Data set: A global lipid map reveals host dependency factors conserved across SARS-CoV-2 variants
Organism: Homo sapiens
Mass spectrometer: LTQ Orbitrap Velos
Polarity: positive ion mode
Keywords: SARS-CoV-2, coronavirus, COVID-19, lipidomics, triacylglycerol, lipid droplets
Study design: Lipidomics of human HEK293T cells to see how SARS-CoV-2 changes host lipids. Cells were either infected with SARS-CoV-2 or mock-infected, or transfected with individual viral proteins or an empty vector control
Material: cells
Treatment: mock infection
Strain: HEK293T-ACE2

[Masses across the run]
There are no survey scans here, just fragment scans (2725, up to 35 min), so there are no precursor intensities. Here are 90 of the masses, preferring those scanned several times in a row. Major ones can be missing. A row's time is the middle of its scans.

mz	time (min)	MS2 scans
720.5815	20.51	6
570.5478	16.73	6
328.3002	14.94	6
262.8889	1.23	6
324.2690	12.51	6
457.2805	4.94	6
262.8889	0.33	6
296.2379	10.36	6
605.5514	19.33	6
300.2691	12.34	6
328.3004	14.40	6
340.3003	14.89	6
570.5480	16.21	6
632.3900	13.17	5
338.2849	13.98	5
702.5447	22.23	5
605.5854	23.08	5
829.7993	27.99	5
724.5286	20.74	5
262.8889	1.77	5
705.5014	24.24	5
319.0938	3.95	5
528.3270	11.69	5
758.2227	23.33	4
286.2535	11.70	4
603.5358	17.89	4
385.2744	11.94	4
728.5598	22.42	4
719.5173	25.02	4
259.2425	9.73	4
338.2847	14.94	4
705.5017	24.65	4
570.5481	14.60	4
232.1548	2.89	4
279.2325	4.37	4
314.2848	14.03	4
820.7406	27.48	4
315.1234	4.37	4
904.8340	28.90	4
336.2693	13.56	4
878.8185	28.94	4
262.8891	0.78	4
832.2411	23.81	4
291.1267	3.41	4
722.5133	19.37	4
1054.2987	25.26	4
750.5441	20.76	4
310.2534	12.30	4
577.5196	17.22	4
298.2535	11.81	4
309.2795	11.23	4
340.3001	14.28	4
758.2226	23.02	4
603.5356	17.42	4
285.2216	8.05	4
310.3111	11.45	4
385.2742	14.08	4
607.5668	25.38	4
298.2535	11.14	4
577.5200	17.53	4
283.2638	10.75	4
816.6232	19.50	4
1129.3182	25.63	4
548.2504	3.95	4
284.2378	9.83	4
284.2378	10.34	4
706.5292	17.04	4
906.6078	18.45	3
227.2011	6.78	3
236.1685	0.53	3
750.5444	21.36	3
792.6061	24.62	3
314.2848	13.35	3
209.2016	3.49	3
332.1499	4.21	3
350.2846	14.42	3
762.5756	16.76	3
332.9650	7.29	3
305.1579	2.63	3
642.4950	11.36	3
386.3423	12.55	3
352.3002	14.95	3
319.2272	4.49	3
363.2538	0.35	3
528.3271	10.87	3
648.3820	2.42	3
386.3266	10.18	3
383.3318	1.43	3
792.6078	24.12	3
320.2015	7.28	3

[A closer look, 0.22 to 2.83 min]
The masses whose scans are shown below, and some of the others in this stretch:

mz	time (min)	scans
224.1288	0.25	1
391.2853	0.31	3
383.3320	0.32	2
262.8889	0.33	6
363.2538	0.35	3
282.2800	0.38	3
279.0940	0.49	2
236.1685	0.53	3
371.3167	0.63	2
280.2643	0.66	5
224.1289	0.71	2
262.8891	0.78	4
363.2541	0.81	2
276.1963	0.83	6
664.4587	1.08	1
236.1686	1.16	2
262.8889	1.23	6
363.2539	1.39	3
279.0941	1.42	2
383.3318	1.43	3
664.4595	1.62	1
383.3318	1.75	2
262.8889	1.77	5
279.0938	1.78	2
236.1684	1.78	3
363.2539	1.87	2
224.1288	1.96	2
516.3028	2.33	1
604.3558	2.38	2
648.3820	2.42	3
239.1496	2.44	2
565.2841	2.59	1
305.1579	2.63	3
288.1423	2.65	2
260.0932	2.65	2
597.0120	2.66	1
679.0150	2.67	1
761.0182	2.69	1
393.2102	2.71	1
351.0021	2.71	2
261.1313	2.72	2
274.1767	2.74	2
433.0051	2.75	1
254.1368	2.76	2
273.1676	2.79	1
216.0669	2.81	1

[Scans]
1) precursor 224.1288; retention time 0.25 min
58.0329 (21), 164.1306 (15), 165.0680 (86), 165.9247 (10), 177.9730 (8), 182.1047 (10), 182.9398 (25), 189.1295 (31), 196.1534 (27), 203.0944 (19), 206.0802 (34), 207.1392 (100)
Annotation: Tentative composition C12H18NO3+. This scan alone may not settle the call. Some main peaks are unassigned, so the spectrum may be mixed.

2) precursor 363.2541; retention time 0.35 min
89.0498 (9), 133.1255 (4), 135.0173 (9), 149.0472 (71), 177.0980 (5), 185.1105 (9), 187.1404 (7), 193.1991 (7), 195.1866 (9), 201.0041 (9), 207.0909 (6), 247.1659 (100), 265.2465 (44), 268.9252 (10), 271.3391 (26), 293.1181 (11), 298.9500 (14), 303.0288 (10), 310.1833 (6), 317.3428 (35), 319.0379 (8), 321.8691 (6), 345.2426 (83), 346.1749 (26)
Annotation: Tentative composition C22H35O4+. This scan alone may not settle the call. Some main peaks are unassigned, so the spectrum may be mixed.

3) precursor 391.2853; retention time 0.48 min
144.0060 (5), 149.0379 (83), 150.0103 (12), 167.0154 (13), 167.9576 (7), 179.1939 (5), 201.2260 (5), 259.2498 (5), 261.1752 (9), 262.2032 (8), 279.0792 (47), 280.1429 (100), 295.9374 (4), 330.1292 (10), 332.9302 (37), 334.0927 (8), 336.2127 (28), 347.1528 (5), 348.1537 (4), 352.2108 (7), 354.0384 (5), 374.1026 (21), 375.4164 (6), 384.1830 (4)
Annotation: Tentative composition C24H39O4+. This scan alone may not settle the call. Some main peaks are unassigned, so the spectrum may be mixed.

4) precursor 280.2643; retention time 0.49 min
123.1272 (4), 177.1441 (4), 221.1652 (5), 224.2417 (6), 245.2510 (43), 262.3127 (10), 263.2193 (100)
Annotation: Ion formula C18H34NO+; adduct and structure open. This scan alone may not settle the call. Some main peaks are unassigned, so the spectrum may be mixed.

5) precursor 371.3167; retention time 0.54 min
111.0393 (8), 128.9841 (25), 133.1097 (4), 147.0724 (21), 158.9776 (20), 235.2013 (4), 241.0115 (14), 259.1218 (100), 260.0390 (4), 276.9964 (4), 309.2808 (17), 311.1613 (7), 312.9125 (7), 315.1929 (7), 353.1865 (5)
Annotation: Tentative composition C22H43O4+. This scan alone may not settle the call. Some main peaks are unassigned, so the spectrum may be mixed.

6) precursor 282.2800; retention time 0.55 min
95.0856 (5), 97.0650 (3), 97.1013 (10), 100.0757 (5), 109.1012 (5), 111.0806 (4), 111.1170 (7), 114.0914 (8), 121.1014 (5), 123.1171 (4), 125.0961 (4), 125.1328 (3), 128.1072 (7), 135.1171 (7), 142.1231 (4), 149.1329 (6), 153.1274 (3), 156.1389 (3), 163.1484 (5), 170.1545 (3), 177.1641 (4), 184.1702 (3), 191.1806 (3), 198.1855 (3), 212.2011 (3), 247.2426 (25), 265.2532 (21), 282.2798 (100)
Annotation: Tentatively the lipid FA 18:1 amide (C18H35NO, [M+H]+). Confidence 0.61.
Assigned peaks:
m/z 282.2798 C18H36NO+ (precursor)
m/z 265.2532 C18H33O+
m/z 247.2426 C18H31+
m/z 212.2011 C13H26NO+
m/z 198.1855 C12H24NO+
m/z 184.1702 C11H22NO+
m/z 170.1545 C10H20NO+
m/z 156.1389 C9H18NO+
m/z 153.1274 C10H17O+
m/z 149.1329 C11H17+
m/z 142.1231 C8H16NO+
m/z 135.1171 C10H15+
m/z 128.1072 C7H14NO+
m/z 125.1328 C9H17+
m/z 125.0961 C8H13O+
m/z 123.1171 C9H15+
m/z 121.1014 C9H13+
m/z 114.0914 C6H12NO+
m/z 111.1170 C8H15+
m/z 111.0806 C7H11O+
m/z 109.1012 C8H13+
m/z 100.0757 C5H10NO+
m/z 97.1013 C7H13+
m/z 97.0650 C6H9O+
m/z 95.0856 C7H11+

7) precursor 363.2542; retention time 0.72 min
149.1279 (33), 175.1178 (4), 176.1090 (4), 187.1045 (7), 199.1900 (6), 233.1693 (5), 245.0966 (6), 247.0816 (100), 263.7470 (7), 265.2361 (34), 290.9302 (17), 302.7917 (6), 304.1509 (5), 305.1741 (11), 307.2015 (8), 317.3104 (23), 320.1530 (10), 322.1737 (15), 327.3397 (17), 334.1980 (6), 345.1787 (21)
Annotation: Tentative composition C22H35O4+. This scan alone may not settle the call. Some main peaks are unassigned, so the spectrum may be mixed.

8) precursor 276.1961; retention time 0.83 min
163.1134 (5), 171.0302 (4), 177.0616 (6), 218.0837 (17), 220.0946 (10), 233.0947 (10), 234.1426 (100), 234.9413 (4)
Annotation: Ion formula C17H26NO2+; adduct and structure open. This scan alone may not settle the call. Some main peaks are unassigned, so the spectrum may be mixed.

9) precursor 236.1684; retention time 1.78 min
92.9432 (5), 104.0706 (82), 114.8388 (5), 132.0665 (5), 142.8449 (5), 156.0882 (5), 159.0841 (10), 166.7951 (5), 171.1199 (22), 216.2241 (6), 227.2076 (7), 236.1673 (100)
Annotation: Small ions: 104.0706 C4H10NO2+. Ranked ion formulas (unconfirmed): C11H26NO2S+, score 0.48.

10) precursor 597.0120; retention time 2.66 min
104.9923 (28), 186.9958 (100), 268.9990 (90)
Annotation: Likely salt cluster ion: C14H21O14Na8+. Confidence 0.94.

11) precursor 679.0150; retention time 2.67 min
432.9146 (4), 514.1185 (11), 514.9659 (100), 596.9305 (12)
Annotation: Reads as inorganic or metal-containing ion. Confidence 0.65.

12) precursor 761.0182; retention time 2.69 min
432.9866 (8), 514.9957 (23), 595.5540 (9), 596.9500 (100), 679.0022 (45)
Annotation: Likely salt cluster ion: C18H27O18Na10+. This scan alone may not settle the call. Confidence 0.84.

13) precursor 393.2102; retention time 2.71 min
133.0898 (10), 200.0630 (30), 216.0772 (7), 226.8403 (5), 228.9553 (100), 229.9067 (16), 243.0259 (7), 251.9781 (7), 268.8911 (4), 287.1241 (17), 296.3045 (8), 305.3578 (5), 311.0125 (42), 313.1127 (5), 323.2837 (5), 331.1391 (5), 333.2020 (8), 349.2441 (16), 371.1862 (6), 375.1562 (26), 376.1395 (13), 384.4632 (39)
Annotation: Tentative composition C16H34NaO9+. This ion alone may not settle the call. Some main peaks are unassigned, so the spectrum may be mixed.

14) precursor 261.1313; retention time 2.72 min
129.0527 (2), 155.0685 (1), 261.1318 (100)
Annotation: Tentative composition C10H22NaO6+. Confidence 0.81.
Assigned peaks:
m/z 261.1318 C10H22NaO6+ (precursor)
m/z 155.0685 C6H12NaO3+
m/z 129.0527 C4H10NaO3+

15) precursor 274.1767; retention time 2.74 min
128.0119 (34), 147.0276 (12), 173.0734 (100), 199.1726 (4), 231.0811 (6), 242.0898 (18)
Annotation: Tentative composition C12H24N3O4+. This scan alone may not settle the call. Some main peaks are unassigned, so the spectrum may be mixed.

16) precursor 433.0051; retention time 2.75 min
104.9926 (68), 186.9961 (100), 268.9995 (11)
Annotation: Likely salt cluster ion: C10H15O10Na6+. Confidence 0.87.

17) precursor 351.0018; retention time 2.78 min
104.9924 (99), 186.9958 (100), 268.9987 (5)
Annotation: Likely salt cluster ion: C8H12O8Na5+. Confidence 0.97.

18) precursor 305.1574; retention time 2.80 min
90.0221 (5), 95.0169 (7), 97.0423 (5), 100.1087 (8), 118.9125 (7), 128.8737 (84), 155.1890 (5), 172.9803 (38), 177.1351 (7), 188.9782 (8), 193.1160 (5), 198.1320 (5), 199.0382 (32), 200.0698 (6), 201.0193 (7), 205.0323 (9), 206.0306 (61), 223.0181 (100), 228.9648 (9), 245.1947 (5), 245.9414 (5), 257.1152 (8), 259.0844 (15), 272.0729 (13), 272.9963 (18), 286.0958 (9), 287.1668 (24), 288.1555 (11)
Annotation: Ion formula C12H26NaO7+; adduct and structure open. This ion alone may not settle the call. Some main peaks are unassigned, so the spectrum may be mixed.

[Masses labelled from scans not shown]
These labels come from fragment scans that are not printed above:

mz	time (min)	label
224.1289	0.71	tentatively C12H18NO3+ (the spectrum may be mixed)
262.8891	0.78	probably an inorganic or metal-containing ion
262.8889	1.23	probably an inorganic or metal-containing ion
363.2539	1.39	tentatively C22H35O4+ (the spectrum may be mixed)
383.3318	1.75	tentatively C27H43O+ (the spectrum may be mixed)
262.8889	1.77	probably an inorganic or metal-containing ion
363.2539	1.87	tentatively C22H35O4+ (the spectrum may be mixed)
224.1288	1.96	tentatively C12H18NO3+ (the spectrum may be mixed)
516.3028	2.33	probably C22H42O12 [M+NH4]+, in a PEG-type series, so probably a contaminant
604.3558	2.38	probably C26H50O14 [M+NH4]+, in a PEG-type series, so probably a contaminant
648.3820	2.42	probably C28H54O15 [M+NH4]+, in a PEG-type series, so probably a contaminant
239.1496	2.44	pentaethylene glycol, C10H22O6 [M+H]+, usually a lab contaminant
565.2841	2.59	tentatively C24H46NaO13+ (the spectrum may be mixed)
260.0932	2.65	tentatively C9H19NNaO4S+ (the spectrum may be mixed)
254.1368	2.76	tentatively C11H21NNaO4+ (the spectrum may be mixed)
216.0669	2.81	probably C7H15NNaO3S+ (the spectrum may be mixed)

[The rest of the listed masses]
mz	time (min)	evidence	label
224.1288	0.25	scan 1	tentatively C12H18NO3+ (the spectrum may be mixed)
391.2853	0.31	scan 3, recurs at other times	tentatively C24H39O4+ (the spectrum may be mixed) (perhaps background, or a peak's tail)
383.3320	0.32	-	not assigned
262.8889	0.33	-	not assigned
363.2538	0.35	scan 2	tentatively C22H35O4+ (the spectrum may be mixed)
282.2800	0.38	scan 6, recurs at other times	tentatively FA 18:1 amide, C18H35NO [M+H]+, usually a lab contaminant (perhaps background, or a peak's tail)
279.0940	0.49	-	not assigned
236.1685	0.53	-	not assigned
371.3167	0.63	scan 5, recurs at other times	tentatively C22H43O4+ (the spectrum may be mixed) (perhaps background, or a peak's tail)
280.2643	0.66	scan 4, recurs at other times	probably C18H34NO+ (the spectrum may be mixed) (perhaps background, or a peak's tail)
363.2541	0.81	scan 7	tentatively C22H35O4+ (the spectrum may be mixed)
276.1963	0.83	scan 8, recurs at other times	probably C17H26NO2+ (the spectrum may be mixed) (perhaps background, or a peak's tail)
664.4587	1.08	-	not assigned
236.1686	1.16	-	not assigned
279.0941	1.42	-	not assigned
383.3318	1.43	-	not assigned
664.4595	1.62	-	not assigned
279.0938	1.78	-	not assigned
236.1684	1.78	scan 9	not assigned
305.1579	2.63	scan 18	probably C12H26NaO7+ (the spectrum may be mixed)
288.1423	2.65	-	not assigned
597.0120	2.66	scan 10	probably a salt cluster ion
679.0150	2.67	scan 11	probably an inorganic or metal-containing ion
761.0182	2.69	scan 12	probably a salt cluster ion
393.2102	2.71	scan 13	tentatively C16H34NaO9+ (the spectrum may be mixed)
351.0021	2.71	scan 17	probably a salt cluster ion
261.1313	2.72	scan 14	tentatively C10H22NaO6+
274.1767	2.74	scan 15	tentatively C12H24N3O4+ (the spectrum may be mixed)
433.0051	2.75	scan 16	probably a salt cluster ion
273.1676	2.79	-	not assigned